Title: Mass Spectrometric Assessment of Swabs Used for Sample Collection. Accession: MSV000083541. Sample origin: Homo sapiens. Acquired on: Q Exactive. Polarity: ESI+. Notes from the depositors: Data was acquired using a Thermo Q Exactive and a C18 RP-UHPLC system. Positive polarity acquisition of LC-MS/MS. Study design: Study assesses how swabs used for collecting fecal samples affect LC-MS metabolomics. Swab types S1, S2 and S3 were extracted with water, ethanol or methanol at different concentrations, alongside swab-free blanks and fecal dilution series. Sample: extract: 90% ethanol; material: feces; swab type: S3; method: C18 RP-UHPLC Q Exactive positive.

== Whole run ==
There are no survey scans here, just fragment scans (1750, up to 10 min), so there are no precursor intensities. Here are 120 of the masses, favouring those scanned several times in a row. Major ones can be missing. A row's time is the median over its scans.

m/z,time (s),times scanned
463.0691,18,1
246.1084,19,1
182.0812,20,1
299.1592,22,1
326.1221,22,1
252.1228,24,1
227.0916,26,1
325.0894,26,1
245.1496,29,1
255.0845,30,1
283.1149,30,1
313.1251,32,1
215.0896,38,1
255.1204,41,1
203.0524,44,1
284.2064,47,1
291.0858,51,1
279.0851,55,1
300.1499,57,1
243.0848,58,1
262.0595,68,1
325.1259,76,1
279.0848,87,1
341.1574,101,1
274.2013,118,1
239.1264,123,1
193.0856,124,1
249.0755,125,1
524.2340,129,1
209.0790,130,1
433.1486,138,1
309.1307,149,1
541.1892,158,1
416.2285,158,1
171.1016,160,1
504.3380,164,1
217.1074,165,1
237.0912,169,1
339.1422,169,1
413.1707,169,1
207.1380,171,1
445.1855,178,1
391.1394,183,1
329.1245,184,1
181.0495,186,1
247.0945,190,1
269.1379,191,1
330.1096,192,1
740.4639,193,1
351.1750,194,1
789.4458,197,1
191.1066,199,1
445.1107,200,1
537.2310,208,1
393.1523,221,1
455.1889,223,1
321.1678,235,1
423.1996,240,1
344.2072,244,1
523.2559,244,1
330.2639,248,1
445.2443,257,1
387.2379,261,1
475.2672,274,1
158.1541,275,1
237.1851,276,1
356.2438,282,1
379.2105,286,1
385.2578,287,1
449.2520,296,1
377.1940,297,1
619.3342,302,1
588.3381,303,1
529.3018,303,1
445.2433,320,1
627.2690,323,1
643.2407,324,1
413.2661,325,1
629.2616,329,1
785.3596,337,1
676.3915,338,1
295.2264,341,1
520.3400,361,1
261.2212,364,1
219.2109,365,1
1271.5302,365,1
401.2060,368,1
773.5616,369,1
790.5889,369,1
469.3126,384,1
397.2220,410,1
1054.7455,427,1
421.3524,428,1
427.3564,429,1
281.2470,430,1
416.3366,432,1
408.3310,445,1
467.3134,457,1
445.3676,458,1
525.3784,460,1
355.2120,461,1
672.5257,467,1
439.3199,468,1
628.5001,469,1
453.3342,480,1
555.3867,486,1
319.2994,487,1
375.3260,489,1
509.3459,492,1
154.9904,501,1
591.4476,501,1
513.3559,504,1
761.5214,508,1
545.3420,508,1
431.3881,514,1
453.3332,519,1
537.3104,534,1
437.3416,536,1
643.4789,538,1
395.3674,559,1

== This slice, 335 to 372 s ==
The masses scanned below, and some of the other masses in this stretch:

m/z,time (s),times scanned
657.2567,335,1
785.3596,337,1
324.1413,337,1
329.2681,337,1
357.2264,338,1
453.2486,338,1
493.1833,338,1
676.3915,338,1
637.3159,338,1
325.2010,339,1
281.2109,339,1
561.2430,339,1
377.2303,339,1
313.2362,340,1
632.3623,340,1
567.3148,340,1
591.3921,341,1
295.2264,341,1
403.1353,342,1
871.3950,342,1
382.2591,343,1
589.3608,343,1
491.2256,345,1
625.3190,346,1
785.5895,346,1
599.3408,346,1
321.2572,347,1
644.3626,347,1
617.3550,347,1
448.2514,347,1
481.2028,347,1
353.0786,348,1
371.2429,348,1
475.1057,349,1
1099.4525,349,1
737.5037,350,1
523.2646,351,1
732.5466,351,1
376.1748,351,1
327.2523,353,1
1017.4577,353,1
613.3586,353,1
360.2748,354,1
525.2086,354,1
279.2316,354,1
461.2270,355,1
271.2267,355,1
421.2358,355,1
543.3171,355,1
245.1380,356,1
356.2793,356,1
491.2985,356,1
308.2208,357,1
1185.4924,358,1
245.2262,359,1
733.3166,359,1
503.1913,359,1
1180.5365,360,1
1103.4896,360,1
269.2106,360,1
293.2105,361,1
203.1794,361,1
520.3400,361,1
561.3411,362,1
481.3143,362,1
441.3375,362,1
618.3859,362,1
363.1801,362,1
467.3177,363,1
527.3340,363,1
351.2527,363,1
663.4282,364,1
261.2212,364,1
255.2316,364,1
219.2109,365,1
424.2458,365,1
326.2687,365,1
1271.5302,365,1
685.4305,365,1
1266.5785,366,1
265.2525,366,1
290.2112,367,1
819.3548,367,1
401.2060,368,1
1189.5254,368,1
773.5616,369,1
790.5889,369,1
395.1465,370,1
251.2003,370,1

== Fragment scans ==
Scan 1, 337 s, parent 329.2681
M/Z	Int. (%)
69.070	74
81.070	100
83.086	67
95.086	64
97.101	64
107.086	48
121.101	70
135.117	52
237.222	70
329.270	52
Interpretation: A weak lead: MG 16:1, C19H36O4, [M+H]+.
Peak assignments: 329.270 C19H37O4+ (precursor); 237.222 C16H29O+ (C3H8O3 lost); 135.117 C10H15+; 107.086 C8H11+; 97.101 C7H13+; 95.086 C7H11+; 83.086 C6H11+; 81.070 C6H9+; 69.070 C5H9+

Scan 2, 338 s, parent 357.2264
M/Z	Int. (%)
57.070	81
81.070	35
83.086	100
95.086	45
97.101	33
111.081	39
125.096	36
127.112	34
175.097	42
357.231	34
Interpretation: Best ion formula, uncertain: C19H33O6+.
Peak assignments: 357.231 C19H33O6+ (precursor); 175.097 C8H15O4+; 127.112 C8H15O+; 111.081 C7H11O+; 97.101 C7H13+; 95.086 C7H11+; 83.086 C6H11+; 81.070 C6H9+; 57.070 C4H9+

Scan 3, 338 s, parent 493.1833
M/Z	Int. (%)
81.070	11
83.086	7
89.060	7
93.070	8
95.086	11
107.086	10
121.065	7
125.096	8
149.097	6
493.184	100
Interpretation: Likely formula C26H30O8 ([M+Na]+, ion C26H30NaO8+).
Peak assignments: 493.184 C26H30NaO8+ (precursor); 149.097 C10H13O+; 121.065 C8H9O+; 107.086 C8H11+; 95.086 C7H11+; 93.070 C7H9+; 89.060 C4H9O2+; 83.086 C6H11+; 81.070 C6H9+

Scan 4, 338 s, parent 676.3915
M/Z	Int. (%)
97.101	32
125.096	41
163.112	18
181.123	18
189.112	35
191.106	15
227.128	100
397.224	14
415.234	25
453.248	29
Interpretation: Likely formula C33H54O13 ([M+NH4]+, ion C33H58NO13+). A better scan would help confirm this.
Peak assignments: 453.248 C24H37O8+; 415.234 C21H35O8+; 397.224 C21H33O7+; 227.128 C12H19O4+; 191.106 C12H15O2+; 189.112 C9H17O4+; 181.123 C11H17O2+; 163.112 C11H15O+; 97.101 C7H13+

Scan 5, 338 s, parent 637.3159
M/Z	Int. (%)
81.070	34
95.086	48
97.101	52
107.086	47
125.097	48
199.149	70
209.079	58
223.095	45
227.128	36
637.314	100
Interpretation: By mass alone: 107.086 C8H11+, 97.101 C7H13+, 95.086 C7H11+, 81.070 C6H9+.

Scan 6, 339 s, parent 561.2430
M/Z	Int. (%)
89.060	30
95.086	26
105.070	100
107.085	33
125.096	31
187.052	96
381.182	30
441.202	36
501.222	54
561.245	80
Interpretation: Mass differences fit C2H4O2 to 501.222. By mass alone: 107.085 C8H11+, 105.070 C8H9+, 95.086 C7H11+, 89.060 C4H9O2+.

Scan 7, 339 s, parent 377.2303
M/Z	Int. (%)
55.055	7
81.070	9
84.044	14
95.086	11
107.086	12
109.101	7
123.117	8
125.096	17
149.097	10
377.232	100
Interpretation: By mass alone: 149.097 C10H13O+, 123.117 C9H15+, 109.101 C8H13+, 107.086 C8H11+, 95.086 C7H11+, 84.044 C4H6NO+, 81.070 C6H9+, 55.055 C4H7+.

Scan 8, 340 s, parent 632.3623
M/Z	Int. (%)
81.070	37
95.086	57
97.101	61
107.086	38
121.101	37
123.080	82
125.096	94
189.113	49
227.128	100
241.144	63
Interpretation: By mass alone: 123.080 C8H11O+, 107.086 C8H11+, 97.101 C7H13+, 95.086 C7H11+, 81.070 C6H9+. Tentative formulas, best first: C31H54NO12+ 0.26.

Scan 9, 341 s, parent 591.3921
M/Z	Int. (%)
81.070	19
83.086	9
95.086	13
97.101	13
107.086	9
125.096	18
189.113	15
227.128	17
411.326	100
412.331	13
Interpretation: Best ion formula, uncertain: C34H55O8+.
Peak assignments: 411.326 C28H43O2+; 227.128 C12H19O4+; 189.113 C9H17O4+; 107.086 C8H11+; 97.101 C7H13+; 95.086 C7H11+; 83.086 C6H11+; 81.070 C6H9+

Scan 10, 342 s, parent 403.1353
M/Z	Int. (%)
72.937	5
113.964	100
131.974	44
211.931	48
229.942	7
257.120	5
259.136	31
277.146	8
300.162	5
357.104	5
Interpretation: Probably not a sample metabolite as such: iron adduct ion, FeC16H31N2O4S+.

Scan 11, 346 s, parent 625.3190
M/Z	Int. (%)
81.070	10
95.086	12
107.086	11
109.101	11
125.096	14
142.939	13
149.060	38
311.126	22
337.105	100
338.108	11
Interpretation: By mass alone: 109.101 C8H13+, 107.086 C8H11+, 95.086 C7H11+, 81.070 C6H9+. Tentative formulas, best first: C30H50NaO12+ 0.24.

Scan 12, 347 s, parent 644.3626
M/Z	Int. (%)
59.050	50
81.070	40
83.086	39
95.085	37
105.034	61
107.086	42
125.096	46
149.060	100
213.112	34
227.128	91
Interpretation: Best ion formula, uncertain: C32H54NO12+.
Peak assignments: 227.128 C12H19O4+; 213.112 C11H17O4+; 149.060 C9H9O2+; 107.086 C8H11+; 105.034 C7H5O+; 95.085 C7H11+; 83.086 C6H11+; 81.070 C6H9+; 59.050 C3H7O+

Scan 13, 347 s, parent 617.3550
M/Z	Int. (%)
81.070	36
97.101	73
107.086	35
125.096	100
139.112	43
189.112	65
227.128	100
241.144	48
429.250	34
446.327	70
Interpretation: Best ion formula, uncertain: C31H53O12+.
Peak assignments: 429.250 C22H37O8+; 241.144 C13H21O4+; 227.128 C12H19O4+; 189.112 C9H17O4+; 139.112 C9H15O+; 107.086 C8H11+; 97.101 C7H13+; 81.070 C6H9+

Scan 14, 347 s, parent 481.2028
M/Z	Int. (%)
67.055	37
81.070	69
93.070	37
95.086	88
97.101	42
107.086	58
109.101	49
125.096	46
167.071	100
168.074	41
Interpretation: Tentative formulas, best first: C19H33N2O12+ 0.85. Top candidate: [M+H]+ of C19H32N2O12. If C19H33N2O12+: fragment formulas: 167.071 C9H11O3+, 109.101 C8H13+, 107.086 C8H11+, 97.101 C7H13+, 95.086 C7H11+, 93.070 C7H9+, 81.070 C6H9+, 67.055 C5H7+.

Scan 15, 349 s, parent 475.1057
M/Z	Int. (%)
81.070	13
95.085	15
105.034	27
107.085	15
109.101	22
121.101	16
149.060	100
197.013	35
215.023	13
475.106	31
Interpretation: By mass alone: 109.101 C8H13+, 107.085 C8H11+, 95.085 C7H11+, 81.070 C6H9+.

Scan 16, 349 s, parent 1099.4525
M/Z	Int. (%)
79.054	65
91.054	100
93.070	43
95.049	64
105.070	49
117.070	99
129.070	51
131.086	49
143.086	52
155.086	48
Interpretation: By mass alone: 155.086 C12H11+, 143.086 C11H11+, 131.086 C10H11+, 129.070 C10H9+, 117.070 C9H9+, 105.070 C8H9+, 95.049 C6H7O+, 93.070 C7H9+, 91.054 C7H7+, 79.054 C6H7+.

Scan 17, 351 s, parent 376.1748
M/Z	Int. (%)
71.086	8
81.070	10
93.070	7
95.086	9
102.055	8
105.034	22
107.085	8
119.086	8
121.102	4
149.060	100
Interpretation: Likely Triethylene glycol dibenzoate, O=C(OCCOCCOCCOC(=O)c1ccccc1)c1ccccc1 (C20H22O6, [M+NH4]+). Likely class: Benzene and substituted derivatives. A better scan would help confirm this.
Ranked candidates for C20H22O6 [M+NH4]+: Triethylene glycol dibenzoate, O=C(OCCOCCOCCOC(=O)c1ccccc1)c1ccccc1 (0.74); other (0.26)
Peak assignments: 149.060 C9H9O2+; 119.086 C9H11+; 107.085 C8H11+; 105.034 C7H5O+ benzoyl; 95.086 C7H11+; 93.070 C7H9+; 81.070 C6H9+; 71.086 C5H11+

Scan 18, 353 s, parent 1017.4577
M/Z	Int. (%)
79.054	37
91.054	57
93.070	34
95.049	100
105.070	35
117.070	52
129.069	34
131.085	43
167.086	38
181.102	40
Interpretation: By mass alone: 167.086 C13H11+, 131.085 C10H11+, 129.069 C10H9+, 117.070 C9H9+, 105.070 C8H9+, 95.049 C6H7O+, 93.070 C7H9+, 91.054 C7H7+, 79.054 C6H7+.

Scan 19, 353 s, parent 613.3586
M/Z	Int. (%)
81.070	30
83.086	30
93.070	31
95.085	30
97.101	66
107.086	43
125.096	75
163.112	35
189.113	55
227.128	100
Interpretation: Likely formula C32H52O11 ([M+H]+, ion C32H53O11+).
Peak assignments: 227.128 C12H19O4+; 189.113 C9H17O4+; 163.112 C11H15O+; 107.086 C8H11+; 97.101 C7H13+; 95.085 C7H11+; 93.070 C7H9+; 83.086 C6H11+; 81.070 C6H9+

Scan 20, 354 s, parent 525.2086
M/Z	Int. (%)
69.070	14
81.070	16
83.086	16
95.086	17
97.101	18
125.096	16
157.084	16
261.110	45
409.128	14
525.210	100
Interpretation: Likely formula C27H34O9 ([M+Na]+, ion C27H34NaO9+).
Peak assignments: 525.210 C27H34NaO9+ (precursor); 409.128 C21H22NaO7+; 261.110 C13H18NaO4+; 157.084 C6H14NaO3+; 97.101 C7H13+; 95.086 C7H11+; 83.086 C6H11+; 81.070 C6H9+; 69.070 C5H9+

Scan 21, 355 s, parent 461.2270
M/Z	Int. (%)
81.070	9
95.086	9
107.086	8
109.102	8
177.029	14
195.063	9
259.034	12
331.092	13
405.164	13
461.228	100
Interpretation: Best ion formula, uncertain: C20H39NaO8P+. Another ion of the same compound would help confirm this.
Peak assignments: 461.228 C20H39NaO8P+ (precursor); 405.164 C16H31NaO8P+ (C4H8 lost); 331.092 C12H21NaO7P+; 259.034 C8H13NaO6P+; 195.063 C8H12NaO4+; 177.029 C4H11NaO4P+; 109.102 C8H13+; 107.086 C8H11+; 95.086 C7H11+; 81.070 C6H9+

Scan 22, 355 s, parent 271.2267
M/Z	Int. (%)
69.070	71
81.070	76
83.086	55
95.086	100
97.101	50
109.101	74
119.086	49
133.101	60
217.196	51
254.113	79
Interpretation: Likely formula C16H30O3 ([M+H]+, ion C16H31O3+).
Peak assignments: 217.196 C16H25+ (3 H2O lost); 133.101 C10H13+; 119.086 C9H11+; 109.101 C8H13+; 97.101 C7H13+; 95.086 C7H11+; 83.086 C6H11+; 81.070 C6H9+; 69.070 C5H9+

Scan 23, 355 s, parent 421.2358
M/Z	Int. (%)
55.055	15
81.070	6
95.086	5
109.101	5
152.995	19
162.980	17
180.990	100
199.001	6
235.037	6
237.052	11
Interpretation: By mass alone: 95.086 C7H11+, 81.070 C6H9+, 55.055 C4H7+.

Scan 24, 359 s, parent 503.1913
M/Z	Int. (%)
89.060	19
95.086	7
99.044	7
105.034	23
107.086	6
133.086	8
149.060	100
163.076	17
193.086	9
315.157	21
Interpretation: Likely formula C26H30O10 ([M+H]+, ion C26H31O10+).
Ranked candidates for C26H30O10 [M+H]+: O=C(CCC(=O)OCCOCCOC(=O)c1ccccc1)OCCOCCOC(=O)c1ccccc1 (in silico) (0.16); other (0.84)
Peak assignments: 193.086 C11H13O3+; 163.076 C10H11O2+; 149.060 C9H9O2+; 133.086 C6H13O3+; 107.086 C8H11+; 105.034 C7H5O+; 99.044 C5H7O2+; 95.086 C7H11+; 89.060 C4H9O2+

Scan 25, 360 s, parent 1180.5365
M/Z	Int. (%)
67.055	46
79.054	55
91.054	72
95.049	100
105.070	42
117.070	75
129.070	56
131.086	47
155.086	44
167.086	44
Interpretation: By mass alone: 155.086 C12H11+, 131.086 C10H11+, 129.070 C10H9+, 117.070 C9H9+, 105.070 C8H9+, 95.049 C6H7O+, 91.054 C7H7+, 79.054 C6H7+, 67.055 C5H7+.

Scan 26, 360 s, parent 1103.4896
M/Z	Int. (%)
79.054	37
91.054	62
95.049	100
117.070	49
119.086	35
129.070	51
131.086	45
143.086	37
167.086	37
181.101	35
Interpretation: By mass alone: 143.086 C11H11+, 131.086 C10H11+, 129.070 C10H9+, 119.086 C9H11+, 117.070 C9H9+, 95.049 C6H7O+, 91.054 C7H7+, 79.054 C6H7+.

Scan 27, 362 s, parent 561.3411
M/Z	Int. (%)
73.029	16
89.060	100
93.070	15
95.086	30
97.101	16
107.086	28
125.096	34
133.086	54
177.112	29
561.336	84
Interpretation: Tentative formulas, best first: C32H49O8+ 0.75. If C32H49O8+: fragment formulas: 107.086 C8H11+, 97.101 C7H13+, 95.086 C7H11+, 93.070 C7H9+, 73.029 C3H5O2+.

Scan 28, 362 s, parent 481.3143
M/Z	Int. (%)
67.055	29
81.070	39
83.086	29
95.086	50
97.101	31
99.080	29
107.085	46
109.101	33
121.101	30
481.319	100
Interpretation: By mass alone: 109.101 C8H13+, 107.085 C8H11+, 99.080 C6H11O+, 97.101 C7H13+, 95.086 C7H11+, 83.086 C6H11+, 81.070 C6H9+, 67.055 C5H7+. Tentative formulas, best first: C27H45O7+ 0.22. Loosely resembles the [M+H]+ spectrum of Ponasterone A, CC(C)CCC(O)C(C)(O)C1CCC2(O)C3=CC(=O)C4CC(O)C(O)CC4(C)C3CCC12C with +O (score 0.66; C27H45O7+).

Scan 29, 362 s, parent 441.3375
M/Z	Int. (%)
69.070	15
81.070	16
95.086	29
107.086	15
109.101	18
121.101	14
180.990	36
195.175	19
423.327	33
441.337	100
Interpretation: Composition C29H45O3+; not identified further.
Peak assignments: 441.337 C29H45O3+ (precursor); 423.327 C29H43O2+ (H2O lost); 195.175 C13H23O+; 109.101 C8H13+; 107.086 C8H11+; 95.086 C7H11+; 81.070 C6H9+; 69.070 C5H9+

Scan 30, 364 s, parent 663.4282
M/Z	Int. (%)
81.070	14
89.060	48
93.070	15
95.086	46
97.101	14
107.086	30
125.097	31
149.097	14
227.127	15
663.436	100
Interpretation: By mass alone: 149.097 C10H13O+, 107.086 C8H11+, 97.101 C7H13+, 95.086 C7H11+, 93.070 C7H9+, 89.060 C4H9O2+, 81.070 C6H9+.

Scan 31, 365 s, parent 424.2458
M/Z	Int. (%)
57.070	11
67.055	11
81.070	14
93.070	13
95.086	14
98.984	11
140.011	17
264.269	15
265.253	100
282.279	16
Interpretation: Tentative formulas, best first: C19H39NO7P+ 0.58. Top candidate: [M+H]+ of C19H38NO7P. If C19H39NO7P+: assigned product ions: 282.279 C18H36NO+, 265.253 C18H33O+, 264.269 C18H34N+, 140.011 C2H7NO4P+, 98.984 H4O4P+, 95.086 C7H11+, 93.070 C7H9+, 81.070 C6H9+, 67.055 C5H7+, 57.070 C4H9+.

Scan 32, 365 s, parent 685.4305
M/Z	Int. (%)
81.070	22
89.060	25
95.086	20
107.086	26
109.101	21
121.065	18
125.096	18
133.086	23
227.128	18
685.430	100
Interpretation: Tentative formulas, best first: C40H61O9+ 0.74. Top candidate: [M+H]+ of C40H60O9. If C40H61O9+: fragments: 227.128 C12H19O4+, 121.065 C8H9O+, 109.101 C8H13+, 107.086 C8H11+, 95.086 C7H11+, 81.070 C6H9+.

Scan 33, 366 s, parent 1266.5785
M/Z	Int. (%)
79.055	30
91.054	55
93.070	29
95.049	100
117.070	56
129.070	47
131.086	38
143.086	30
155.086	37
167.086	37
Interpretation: By mass alone: 155.086 C12H11+, 143.086 C11H11+, 131.086 C10H11+, 129.070 C10H9+, 117.070 C9H9+, 95.049 C6H7O+, 93.070 C7H9+, 91.054 C7H7+, 79.055 C6H7+.

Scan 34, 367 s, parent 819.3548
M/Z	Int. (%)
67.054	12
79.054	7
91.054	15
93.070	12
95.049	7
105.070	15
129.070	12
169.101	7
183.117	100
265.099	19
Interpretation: By mass alone: 169.101 C13H13+, 129.070 C10H9+, 105.070 C8H9+, 95.049 C6H7O+, 93.070 C7H9+, 91.054 C7H7+, 79.054 C6H7+, 67.054 C5H7+.

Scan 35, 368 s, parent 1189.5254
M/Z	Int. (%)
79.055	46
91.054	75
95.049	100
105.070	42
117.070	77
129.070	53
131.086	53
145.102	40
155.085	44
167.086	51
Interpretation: By mass alone: 155.085 C12H11+, 145.102 C11H13+, 131.086 C10H11+, 129.070 C10H9+, 117.070 C9H9+, 105.070 C8H9+, 95.049 C6H7O+, 91.054 C7H7+, 79.055 C6H7+.

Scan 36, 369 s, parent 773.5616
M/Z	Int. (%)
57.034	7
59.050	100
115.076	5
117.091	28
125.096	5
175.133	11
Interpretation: [M+H]+ of C39H80O14; best candidate, uncertain: CC(O)COC(C)COC(C)COC(C)COC(C)COC(C)COC(C)COC(C)COC(C)COC(C)COC(C)COC(C)COC(C)CO. Likely class: Organooxygen compounds.
Ranked candidates for C39H80O14 [M+H]+: CC(O)COC(C)COC(C)COC(C)COC(C)COC(C)COC(C)COC(C)COC(C)COC(C)COC(C)COC(C)COC(C)CO (0.54); other (0.46)
Peak assignments: 175.133 C9H19O3+; 117.091 C6H13O2+; 115.076 C6H11O2+; 59.050 C3H7O+; 57.034 C3H5O+

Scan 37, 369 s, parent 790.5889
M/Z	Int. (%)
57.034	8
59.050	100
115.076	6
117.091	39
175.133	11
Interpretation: Comes out with scan 36, and the two masses fit one molecule, C39H80O14, as [M+H]+ there and [M+NH4]+ here. Likely CC(O)COC(C)COC(C)COC(C)COC(C)COC(C)COC(C)COC(C)COC(C)COC(C)COC(C)COC(C)COC(C)CO (C39H80O14, [M+NH4]+). Likely class: Organooxygen compounds.
Ranked candidates for C39H80O14 [M+NH4]+: CC(O)COC(C)COC(C)COC(C)COC(C)COC(C)COC(C)COC(C)COC(C)COC(C)COC(C)COC(C)COC(C)CO (0.77); other (0.23)
Peak assignments: 175.133 C9H19O3+; 117.091 C6H13O2+; 115.076 C6H11O2+; 59.050 C3H7O+; 57.034 C3H5O+

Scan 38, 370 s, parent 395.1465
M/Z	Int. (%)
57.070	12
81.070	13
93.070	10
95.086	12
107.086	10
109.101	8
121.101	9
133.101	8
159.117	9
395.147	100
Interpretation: Likely formula C21H24O6 ([M+Na]+, ion C21H24NaO6+).
Peak assignments: 395.147 C21H24NaO6+ (precursor); 159.117 C12H15+; 133.101 C10H13+; 109.101 C8H13+; 107.086 C8H11+; 95.086 C7H11+; 93.070 C7H9+; 81.070 C6H9+; 57.070 C4H9+

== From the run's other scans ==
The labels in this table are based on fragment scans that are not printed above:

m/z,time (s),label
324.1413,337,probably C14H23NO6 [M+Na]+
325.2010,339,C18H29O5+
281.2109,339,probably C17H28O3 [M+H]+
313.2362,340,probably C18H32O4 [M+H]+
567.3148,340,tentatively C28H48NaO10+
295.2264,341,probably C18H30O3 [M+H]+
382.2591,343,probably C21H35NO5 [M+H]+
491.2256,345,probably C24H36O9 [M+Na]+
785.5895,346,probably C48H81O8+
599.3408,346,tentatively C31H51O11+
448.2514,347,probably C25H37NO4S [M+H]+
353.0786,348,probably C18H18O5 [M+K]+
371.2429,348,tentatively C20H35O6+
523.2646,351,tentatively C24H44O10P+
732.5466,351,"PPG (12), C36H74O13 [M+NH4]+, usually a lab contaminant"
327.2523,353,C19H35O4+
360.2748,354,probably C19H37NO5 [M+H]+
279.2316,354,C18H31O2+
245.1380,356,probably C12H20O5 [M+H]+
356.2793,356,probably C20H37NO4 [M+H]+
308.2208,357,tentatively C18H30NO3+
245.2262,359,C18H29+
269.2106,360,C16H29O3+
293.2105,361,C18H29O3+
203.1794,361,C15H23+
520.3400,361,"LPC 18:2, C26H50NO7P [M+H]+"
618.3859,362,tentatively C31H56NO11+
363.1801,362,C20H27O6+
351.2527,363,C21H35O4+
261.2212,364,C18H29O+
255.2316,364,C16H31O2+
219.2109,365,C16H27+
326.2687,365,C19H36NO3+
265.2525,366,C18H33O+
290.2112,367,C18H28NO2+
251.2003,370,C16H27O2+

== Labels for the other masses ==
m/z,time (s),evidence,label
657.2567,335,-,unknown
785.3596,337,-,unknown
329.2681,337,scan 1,"tentatively MG 16:1, C19H36O4 [M+H]+"
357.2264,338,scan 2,tentatively C19H33O6+
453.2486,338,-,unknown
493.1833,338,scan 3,probably C26H30O8 [M+Na]+
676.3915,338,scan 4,probably C33H54O13 [M+NH4]+
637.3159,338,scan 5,unknown
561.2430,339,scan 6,unknown
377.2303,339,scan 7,unknown
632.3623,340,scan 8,unknown
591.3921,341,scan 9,tentatively C34H55O8+
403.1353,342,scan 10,probably an iron adduct ion
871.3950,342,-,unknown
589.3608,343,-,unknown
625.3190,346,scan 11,unknown
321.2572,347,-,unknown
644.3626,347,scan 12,tentatively C32H54NO12+
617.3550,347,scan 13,tentatively C31H53O12+
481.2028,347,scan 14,unknown
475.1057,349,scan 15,unknown
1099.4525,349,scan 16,unknown
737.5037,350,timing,"probably [M+Na]+ of the molecule that gives 732.5466 (PPG (12)), usually a lab contaminant"
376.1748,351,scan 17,"likely Triethylene glycol dibenzoate, C20H22O6 [M+NH4]+, usually a lab contaminant"
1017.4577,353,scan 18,unknown
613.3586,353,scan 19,probably C32H52O11 [M+H]+
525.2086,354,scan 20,probably C27H34O9 [M+Na]+
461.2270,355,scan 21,tentatively C20H39NaO8P+
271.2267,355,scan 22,probably C16H30O3 [M+H]+
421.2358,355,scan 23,unknown
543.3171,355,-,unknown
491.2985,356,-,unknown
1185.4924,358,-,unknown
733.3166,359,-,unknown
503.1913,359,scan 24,probably C26H30O10 [M+H]+
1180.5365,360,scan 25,unknown
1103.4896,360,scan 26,unknown
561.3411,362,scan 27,unknown
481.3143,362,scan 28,unknown
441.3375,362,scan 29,C29H45O3+
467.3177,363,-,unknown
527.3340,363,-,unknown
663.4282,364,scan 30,unknown
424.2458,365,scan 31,unknown
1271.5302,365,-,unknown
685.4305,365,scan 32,unknown
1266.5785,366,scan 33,unknown
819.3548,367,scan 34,unknown
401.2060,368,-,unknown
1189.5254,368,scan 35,unknown
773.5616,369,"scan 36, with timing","probably [M+H]+ of the molecule that gives 790.5889 (C39H80O14), usually a lab contaminant"
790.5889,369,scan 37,"likely CC(O)COC(C)COC(C)COC(C)COC(C)COC(C)COC(C)COC(C)COC(C)COC(C)COC(C)COC(C)COC(C)CO, C39H80O14 [M+NH4]+, usually a lab contaminant"
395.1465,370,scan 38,probably C21H24O6 [M+Na]+

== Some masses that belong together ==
- At 351 s, 2 masses probably come from one molecule, PPG (12) (C36H74O13), usually a lab contaminant: 732.5466 [M+NH4]+ and 737.5037 [M+Na]+.
- At 369 s, 2 masses probably come from one molecule, likely CC(O)COC(C)COC(C)COC(C)COC(C)COC(C)COC(C)COC(C)COC(C)COC(C)COC(C)COC(C)COC(C)CO (C39H80O14), usually a lab contaminant: 790.5889 [M+NH4]+ and 773.5616 [M+H]+.